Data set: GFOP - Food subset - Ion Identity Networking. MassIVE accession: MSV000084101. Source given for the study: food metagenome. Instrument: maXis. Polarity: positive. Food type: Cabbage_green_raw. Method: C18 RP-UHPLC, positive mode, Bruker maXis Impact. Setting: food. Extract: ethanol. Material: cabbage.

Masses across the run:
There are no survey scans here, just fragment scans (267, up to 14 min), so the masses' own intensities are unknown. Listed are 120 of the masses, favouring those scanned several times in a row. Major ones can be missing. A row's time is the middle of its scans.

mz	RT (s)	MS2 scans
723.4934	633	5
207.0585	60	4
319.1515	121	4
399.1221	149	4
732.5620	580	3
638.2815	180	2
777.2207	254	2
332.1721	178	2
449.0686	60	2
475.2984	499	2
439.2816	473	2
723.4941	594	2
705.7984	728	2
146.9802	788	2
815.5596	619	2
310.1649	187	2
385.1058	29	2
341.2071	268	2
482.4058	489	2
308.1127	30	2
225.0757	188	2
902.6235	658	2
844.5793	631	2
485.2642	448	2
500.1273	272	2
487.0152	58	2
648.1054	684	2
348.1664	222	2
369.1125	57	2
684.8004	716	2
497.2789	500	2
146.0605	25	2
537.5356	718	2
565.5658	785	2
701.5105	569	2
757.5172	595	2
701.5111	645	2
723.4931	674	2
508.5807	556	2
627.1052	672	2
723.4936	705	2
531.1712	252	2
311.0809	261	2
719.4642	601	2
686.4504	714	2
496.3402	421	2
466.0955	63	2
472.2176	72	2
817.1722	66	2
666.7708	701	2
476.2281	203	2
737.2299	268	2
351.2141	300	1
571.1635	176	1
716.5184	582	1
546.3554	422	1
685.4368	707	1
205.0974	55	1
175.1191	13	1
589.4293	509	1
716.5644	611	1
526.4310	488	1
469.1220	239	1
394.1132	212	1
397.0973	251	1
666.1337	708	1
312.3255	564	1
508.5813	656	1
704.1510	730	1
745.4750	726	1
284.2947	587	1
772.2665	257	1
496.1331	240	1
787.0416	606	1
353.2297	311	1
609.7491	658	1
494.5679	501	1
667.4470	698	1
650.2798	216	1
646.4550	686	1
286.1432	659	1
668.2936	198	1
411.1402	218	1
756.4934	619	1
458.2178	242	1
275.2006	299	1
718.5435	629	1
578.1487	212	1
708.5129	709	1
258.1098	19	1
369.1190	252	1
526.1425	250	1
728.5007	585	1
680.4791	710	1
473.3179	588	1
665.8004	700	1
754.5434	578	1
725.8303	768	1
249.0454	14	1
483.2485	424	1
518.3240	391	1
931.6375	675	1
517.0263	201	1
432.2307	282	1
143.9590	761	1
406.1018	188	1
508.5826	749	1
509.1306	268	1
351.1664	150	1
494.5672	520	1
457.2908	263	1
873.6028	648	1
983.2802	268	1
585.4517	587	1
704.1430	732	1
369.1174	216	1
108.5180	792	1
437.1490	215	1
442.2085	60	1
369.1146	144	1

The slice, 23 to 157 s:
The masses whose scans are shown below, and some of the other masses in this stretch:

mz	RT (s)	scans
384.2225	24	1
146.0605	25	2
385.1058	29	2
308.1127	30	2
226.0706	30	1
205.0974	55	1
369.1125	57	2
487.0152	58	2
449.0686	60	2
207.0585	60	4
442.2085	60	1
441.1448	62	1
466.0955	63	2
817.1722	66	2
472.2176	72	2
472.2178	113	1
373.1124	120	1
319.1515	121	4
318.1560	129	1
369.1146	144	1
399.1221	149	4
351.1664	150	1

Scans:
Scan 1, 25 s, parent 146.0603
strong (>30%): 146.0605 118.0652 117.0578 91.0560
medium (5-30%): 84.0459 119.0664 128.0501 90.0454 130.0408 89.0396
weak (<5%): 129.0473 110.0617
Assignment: The ion is C9H8NO+. A better scan would help confirm this. Estimated probability 0.90.
Assigned peaks: 146.0605 = C9H8NO+ (precursor) | 128.0501 = C9H6N+ | 118.0652 = C8H8N+ | 117.0578 = C8H7N+• | 89.0396 = C7H5+

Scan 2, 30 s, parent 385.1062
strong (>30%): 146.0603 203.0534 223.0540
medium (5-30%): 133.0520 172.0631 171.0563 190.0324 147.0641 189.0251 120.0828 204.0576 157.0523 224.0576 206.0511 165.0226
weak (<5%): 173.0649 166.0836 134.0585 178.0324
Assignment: Tentatively OCC1OC(SC(Cc2c[nH]c3cccc(O)c23)=NO)C(O)C(O)C1O or a related isomer (C16H20N2O7S, [M+H]+). Estimated probability 0.52.
Possible structures for C16H20N2O7S [M+H]+ (probability): 41% OCC1OC(SC(Cc2c[nH]c3cccc(O)c23)=NO)C(O)C(O)C1O | 6% OCC1OC(SC(Cc2c[nH]c3ccc(O)cc23)=NO)C(O)C(O)C1O (in silico) | 53% none of these
Assigned peaks: 223.0540 = C10H11N2O2S+ | 203.0534 = C12H11OS+ | 190.0324 = C10H8NOS+ | 189.0251 = C10H7NOS+• | 172.0631 = C10H8N2O+• | 171.0563 = C10H7N2O+ | 165.0226 = C5H9O4S+ | 146.0603 = C9H8NO+ | 133.0520 = C8H7NO+•

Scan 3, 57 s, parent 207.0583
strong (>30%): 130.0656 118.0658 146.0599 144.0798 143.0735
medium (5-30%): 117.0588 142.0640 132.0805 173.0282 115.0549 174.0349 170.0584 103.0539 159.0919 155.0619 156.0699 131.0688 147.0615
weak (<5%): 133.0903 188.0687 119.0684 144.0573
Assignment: Likely formula C10H10N2OS ([M+H]+, ion C10H11N2OS+). Estimated probability 0.93.
Assigned peaks: 159.0919 = C10H11N2+ | 146.0599 = C9H8NO+ | 143.0735 = C10H9N+• | 132.0805 = C9H10N+ | 130.0656 = C9H8N+ | 118.0658 = C8H8N+ | 115.0549 = C9H7+ | 103.0539 = C8H7+

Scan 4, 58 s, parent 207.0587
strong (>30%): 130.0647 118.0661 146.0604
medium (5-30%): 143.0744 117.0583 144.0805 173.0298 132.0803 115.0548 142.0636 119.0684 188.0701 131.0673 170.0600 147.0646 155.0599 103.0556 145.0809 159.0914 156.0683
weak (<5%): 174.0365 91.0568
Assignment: Likely formula C10H10N2OS ([M+H]+, ion C10H11N2OS+). Estimated probability 0.93. Class: Indoles and derivatives. A better scan would help confirm this.
Possible structures for C10H10N2OS [M+H]+ (probability): 37% N-hydroxy-2-(1H-indol-3-yl)ethanethioamide, ON=C(S)Cc1c[nH]c2ccccc12 | 63% none of these
Assigned peaks: 173.0298 = C10H7NS+• | 159.0914 = C10H11N2+ | 155.0599 = C10H7N2+ | 146.0604 = C9H8NO+ | 144.0805 = C10H10N+ | 132.0803 = C9H10N+ | 130.0647 = C9H8N+ | 118.0661 = C8H8N+ | 117.0583 = C8H7N+• | 115.0548 = C9H7+

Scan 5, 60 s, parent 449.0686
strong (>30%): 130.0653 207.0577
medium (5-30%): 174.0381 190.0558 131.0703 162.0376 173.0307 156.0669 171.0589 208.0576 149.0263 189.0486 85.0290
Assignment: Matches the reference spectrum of Indolylmethyl glucosinolate. Formula C16H20N2O9S2, ion [M+H]+, structure O=S(=O)(O)ON=C(Cc1c[nH]c2ccccc12)SC1OC(CO)C(O)C(O)C1O. (Organic oxygen compounds / Organooxygen compounds).
Assigned peaks: 190.0558 = C10H10N2S+• | 189.0486 = C10H9N2S+ | 174.0381 = C10H8NS+ | 162.0376 = C9H8NS+ | 149.0263 = C5H9O3S+ | 130.0653 = C9H8N+ indolylmethyl (quinolinium) | 85.0290 = C4H5O2+

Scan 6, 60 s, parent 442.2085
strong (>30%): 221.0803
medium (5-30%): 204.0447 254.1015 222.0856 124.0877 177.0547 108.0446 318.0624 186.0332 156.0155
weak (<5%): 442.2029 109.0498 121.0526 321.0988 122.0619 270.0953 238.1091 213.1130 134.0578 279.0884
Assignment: Ion formula probably C21H32NO9+. Estimated probability 0.86.
Assigned peaks: 442.2029 = C21H32NO9+ (precursor) | 254.1015 = C12H16NO5+ | 221.0803 = C12H13O4+ | 177.0547 = C10H9O3+ | 108.0446 = C6H6NO+

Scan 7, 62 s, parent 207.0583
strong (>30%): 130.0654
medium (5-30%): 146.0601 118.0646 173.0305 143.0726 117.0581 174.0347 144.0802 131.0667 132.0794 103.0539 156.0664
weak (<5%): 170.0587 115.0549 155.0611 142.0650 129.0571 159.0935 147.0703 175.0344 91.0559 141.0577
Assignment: Likely formula C10H10N2OS ([M+H]+, ion C10H11N2OS+). Estimated probability 0.93.
Assigned peaks: 155.0611 = C10H7N2+ | 146.0601 = C9H8NO+ | 144.0802 = C10H10N+ | 143.0726 = C10H9N+• | 130.0654 = C9H8N+ | 118.0646 = C8H8N+ | 117.0581 = C8H7N+• | 115.0549 = C9H7+ | 103.0539 = C8H7+

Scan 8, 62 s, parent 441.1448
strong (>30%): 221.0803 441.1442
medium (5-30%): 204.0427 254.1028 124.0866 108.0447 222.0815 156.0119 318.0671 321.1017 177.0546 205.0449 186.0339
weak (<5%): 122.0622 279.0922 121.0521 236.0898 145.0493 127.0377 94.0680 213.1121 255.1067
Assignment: [M+H]+ of C18H24N4O7S, probably Cc1cc(C)nc(NS(=O)(=O)c2ccc(NC3OC(CO)C(O)C(O)C3O)cc2)n1. Estimated probability 0.72. Class: Benzene and substituted derivatives. A better scan would help confirm this.
Possible structures for C18H24N4O7S [M+H]+ (probability): 72% Cc1cc(C)nc(NS(=O)(=O)c2ccc(NC3OC(CO)C(O)C(O)C3O)cc2)n1 | 28% none of these
Assigned peaks: 441.1442 = C18H25N4O7S+ (precursor) | 254.1028 = C12H16NO5+ (*c1ccc(NC2OC(CO)C(O)C(O)C2O)cc1) | 221.0803 = C12H13O4+ | 177.0546 = C10H9O3+ | 156.0119 = C6H6NO2S+ | 124.0866 = C6H10N3+ (*Nc1nc(C)cc(C)n1) | 108.0447 = C6H6NO+

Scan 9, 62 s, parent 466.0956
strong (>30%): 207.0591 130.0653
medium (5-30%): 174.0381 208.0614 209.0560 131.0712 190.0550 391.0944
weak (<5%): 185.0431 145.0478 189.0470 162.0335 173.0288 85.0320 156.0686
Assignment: Appears at about the same time as scan 5, and the two masses fit one molecule, C16H20N2O9S2, as [M+H]+ there and [M+NH4]+ here. C16H20N2O9S2, seen as [M+NH4]+. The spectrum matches Indolylmethyl glucosinolate, O=S(=O)(O)ON=C(Cc1c[nH]c2ccccc12)SC1OC(CO)C(O)C(O)C1O (MSI level 2). Class: Organooxygen compounds.
Assigned peaks: 207.0591 = C10H11N2OS+ | 174.0381 = C10H8NS+ | 130.0653 = C9H8N+ indolylmethyl (quinolinium)

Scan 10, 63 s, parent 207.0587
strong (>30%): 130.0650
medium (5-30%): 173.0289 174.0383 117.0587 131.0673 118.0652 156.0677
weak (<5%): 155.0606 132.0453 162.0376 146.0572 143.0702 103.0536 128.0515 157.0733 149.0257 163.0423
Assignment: Likely formula C10H10N2OS ([M+H]+, ion C10H11N2OS+). Estimated probability 0.96. Class: Indoles and derivatives.
Possible structures for C10H10N2OS [M+H]+ (probability): 41% N-hydroxy-2-(1H-indol-3-yl)ethanethioamide, ON=C(S)Cc1c[nH]c2ccccc12 | 59% none of these
Assigned peaks: 173.0289 = C10H7NS+• | 162.0376 = C9H8NS+ | 155.0606 = C10H7N2+ | 132.0453 = C8H6NO+ | 130.0650 = C9H8N+ | 118.0652 = C8H8N+

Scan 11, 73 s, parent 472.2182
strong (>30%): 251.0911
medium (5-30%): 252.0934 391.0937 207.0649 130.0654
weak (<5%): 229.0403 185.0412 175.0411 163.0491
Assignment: The ion is C22H34NO10+. Estimated probability 0.99.
Possible structures for C22H34NO10 [M]+ (probability): 17% COc1cc(C=CC(=O)OCC[N+](C)(C)C)cc(OC)c1OC1OC(CO)C(O)C(O)C1O | 83% none of these
Assigned peaks: 251.0911 = C13H15O5+ | 207.0649 = C11H11O4+

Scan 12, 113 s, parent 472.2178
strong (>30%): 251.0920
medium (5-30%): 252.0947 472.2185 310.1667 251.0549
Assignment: Ion formula probably C22H34NO10+. Estimated probability 0.72.
Assigned peaks: 472.2185 = C22H34NO10+ (precursor) | 251.0920 = C13H15O5+ | 251.0549 = C12H11O6+

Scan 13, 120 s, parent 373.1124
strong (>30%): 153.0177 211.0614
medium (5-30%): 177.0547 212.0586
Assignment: Likely formula C16H20O10 ([M+H]+, ion C16H21O10+). Estimated probability 0.98.
Possible structures for C16H20O10 [M+H]+ (probability): 10% CC1C(=O)c2c(O)cc(O)cc2OC1OC1OC(CO)C(O)C(O)C1O | 4% CC1(O)CC(=O)c2c(O)cc(OC3OC(CO)C(O)C(O)C3O)cc2O1 (in silico) | 86% none of these
Assigned peaks: 177.0547 = C10H9O3+ | 153.0177 = C7H5O4+

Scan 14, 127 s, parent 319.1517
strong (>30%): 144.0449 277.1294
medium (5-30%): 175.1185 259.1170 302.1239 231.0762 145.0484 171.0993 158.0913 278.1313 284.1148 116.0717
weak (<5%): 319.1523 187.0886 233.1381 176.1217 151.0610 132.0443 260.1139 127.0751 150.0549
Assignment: Ion formula probably C14H19N6O3+. A better scan would help confirm this. Estimated probability 0.75.
Assigned peaks: 319.1523 = C14H19N6O3+ (precursor) | 302.1239 = C14H16N5O3+ | 284.1148 = C14H14N5O2+ | 277.1294 = C13H17N4O3+ | 231.0762 = C12H11N2O3+ | 175.1185 = C6H15N4O2+ | 144.0449 = C9H6NO+

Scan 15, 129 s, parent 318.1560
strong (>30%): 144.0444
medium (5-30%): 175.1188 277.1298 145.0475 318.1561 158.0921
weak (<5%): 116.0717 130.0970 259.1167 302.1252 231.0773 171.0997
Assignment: Tentatively N-(1H-indolyl-3-carbonyl)-arginine (2), N=C(N)NCCCC(NC(=O)c1c[nH]c2ccccc12)C(=O)O (C15H19N5O3, [M+H]+). Estimated probability 0.54.
Possible structures for C15H19N5O3 [M+H]+ (probability): 54% N-(1H-indolyl-3-carbonyl)-arginine (2), N=C(N)NCCCC(NC(=O)c1c[nH]c2ccccc12)C(=O)O | 46% none of these
Assigned peaks: 318.1561 = C15H20N5O3+ (precursor) | 277.1298 = C13H17N4O3+ | 175.1188 = C6H15N4O2+ | 158.0921 = C6H12N3O2+ | 144.0444 = C9H6NO+

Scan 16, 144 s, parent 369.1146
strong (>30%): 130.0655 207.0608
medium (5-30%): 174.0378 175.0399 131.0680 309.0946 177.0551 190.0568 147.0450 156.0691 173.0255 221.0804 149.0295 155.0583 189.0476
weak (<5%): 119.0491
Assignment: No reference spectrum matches. Ranked ion formulas (unconfirmed): C16H22ClN4O2S+, score 0.10. Precursor loses C6H10O5 to 207.0608. By mass alone: 130.0655 C9H8N+.

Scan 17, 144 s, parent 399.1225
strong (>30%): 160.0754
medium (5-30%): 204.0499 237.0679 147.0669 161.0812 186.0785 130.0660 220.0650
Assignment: Likely formula C17H22N2O7S ([M+H]+, ion C17H23N2O7S+). Estimated probability 0.98.
Possible structures for C17H22N2O7S [M+H]+ (probability): 49% COc1cccc2[nH]cc(CC(=NO)SC3OC(CO)C(O)C(O)C3O)c12 | 51% none of these
Assigned peaks: 204.0499 = C7H10NO6+ | 160.0754 = C10H10NO+ | 130.0660 = C9H8N+

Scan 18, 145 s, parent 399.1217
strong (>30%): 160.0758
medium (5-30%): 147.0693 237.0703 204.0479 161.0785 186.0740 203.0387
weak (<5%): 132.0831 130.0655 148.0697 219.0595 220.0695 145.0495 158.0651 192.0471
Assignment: Likely formula C17H22N2O7S ([M+H]+, ion C17H23N2O7S+). Estimated probability 0.97.
Possible structures for C17H22N2O7S [M+H]+ (probability): 49% COc1cccc2[nH]cc(CC(=NO)SC3OC(CO)C(O)C(O)C3O)c12 | 51% none of these
Assigned peaks: 237.0703 = C11H13N2O2S+ | 204.0479 = C11H10NOS+ | 160.0758 = C10H10NO+

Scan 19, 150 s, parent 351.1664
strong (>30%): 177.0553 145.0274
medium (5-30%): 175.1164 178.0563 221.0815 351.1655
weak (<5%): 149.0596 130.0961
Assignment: Likely formula C16H22N4O5 ([M+H]+, ion C16H23N4O5+). Estimated probability 0.99. Class: Carboxylic acids and derivatives.
Possible structures for C16H22N4O5 [M+H]+ (probability): 20% COc1cc(C=CC(=O)NC(CCCNC(=N)N)C(=O)O)ccc1O (in silico) | 6% COc1ccc(C=CC(=O)NC(CCCN=C(N)N)C(=O)O)cc1O | 74% none of these
Assigned peaks: 351.1655 = C16H23N4O5+ (precursor) | 177.0553 = C10H9O3+ | 149.0596 = C9H9O2+

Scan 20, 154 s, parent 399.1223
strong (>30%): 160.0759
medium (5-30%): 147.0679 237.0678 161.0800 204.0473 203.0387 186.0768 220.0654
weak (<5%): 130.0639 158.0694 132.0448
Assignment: Likely formula C17H22N2O7S ([M+H]+, ion C17H23N2O7S+). Estimated probability 0.97.
Possible structures for C17H22N2O7S [M+H]+ (probability): 49% COc1cccc2[nH]cc(CC(=NO)SC3OC(CO)C(O)C(O)C3O)c12 | 51% none of these
Assigned peaks: 204.0473 = C11H10NOS+ | 186.0768 = C8H12NO4+ | 160.0759 = C10H10NO+ | 147.0679 = C9H9NO+•

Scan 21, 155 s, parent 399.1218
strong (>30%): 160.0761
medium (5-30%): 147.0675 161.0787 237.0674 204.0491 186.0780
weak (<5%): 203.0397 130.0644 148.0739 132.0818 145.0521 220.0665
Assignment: Likely formula C17H22N2O7S ([M+H]+, ion C17H23N2O7S+). Estimated probability 0.96.
Possible structures for C17H22N2O7S [M+H]+ (probability): 49% COc1cccc2[nH]cc(CC(=NO)SC3OC(CO)C(O)C(O)C3O)c12 | 51% none of these
Assigned peaks: 160.0761 = C10H10NO+ | 147.0675 = C9H9NO+•

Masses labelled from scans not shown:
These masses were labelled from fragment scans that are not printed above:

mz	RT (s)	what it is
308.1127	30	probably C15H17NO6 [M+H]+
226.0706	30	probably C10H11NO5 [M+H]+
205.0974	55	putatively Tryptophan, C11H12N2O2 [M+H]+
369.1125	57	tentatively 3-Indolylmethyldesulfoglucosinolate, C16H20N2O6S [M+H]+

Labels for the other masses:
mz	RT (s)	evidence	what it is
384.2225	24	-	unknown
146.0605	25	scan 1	probably C9H8NO+
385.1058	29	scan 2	tentatively OCC1OC(SC(Cc2c[nH]c3cccc(O)c23)=NO)C(O)C(O)C1O or an isomer, C16H20N2O7S [M+H]+
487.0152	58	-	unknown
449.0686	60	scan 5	putatively Indolylmethyl glucosinolate, C16H20N2O9S2 [M+H]+
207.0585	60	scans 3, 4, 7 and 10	probably C10H10N2OS [M+H]+
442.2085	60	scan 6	tentatively C21H32NO9+
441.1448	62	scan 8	likely Cc1cc(C)nc(NS(=O)(=O)c2ccc(NC3OC(CO)C(O)C(O)C3O)cc2)n1, C18H24N4O7S [M+H]+
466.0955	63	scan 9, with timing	probably [M+NH4]+ of the molecule that gives 449.0686 (putatively Indolylmethyl glucosinolate)
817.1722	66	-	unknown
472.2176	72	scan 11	C22H34NO10+
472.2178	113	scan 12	tentatively C22H34NO10+
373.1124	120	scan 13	probably C16H20O10 [M+H]+
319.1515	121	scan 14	tentatively C14H19N6O3+
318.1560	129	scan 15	tentatively N-(1H-indolyl-3-carbonyl)-arginine (2), C15H19N5O3 [M+H]+
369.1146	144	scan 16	unknown
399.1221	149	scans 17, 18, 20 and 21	probably C17H22N2O7S [M+H]+
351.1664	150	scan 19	probably C16H22N4O5 [M+H]+

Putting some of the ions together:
- At 60 s, 2 masses probably come from one molecule, putatively Indolylmethyl glucosinolate (C16H20N2O9S2): 449.0686 [M+H]+ and 466.0955 [M+NH4]+.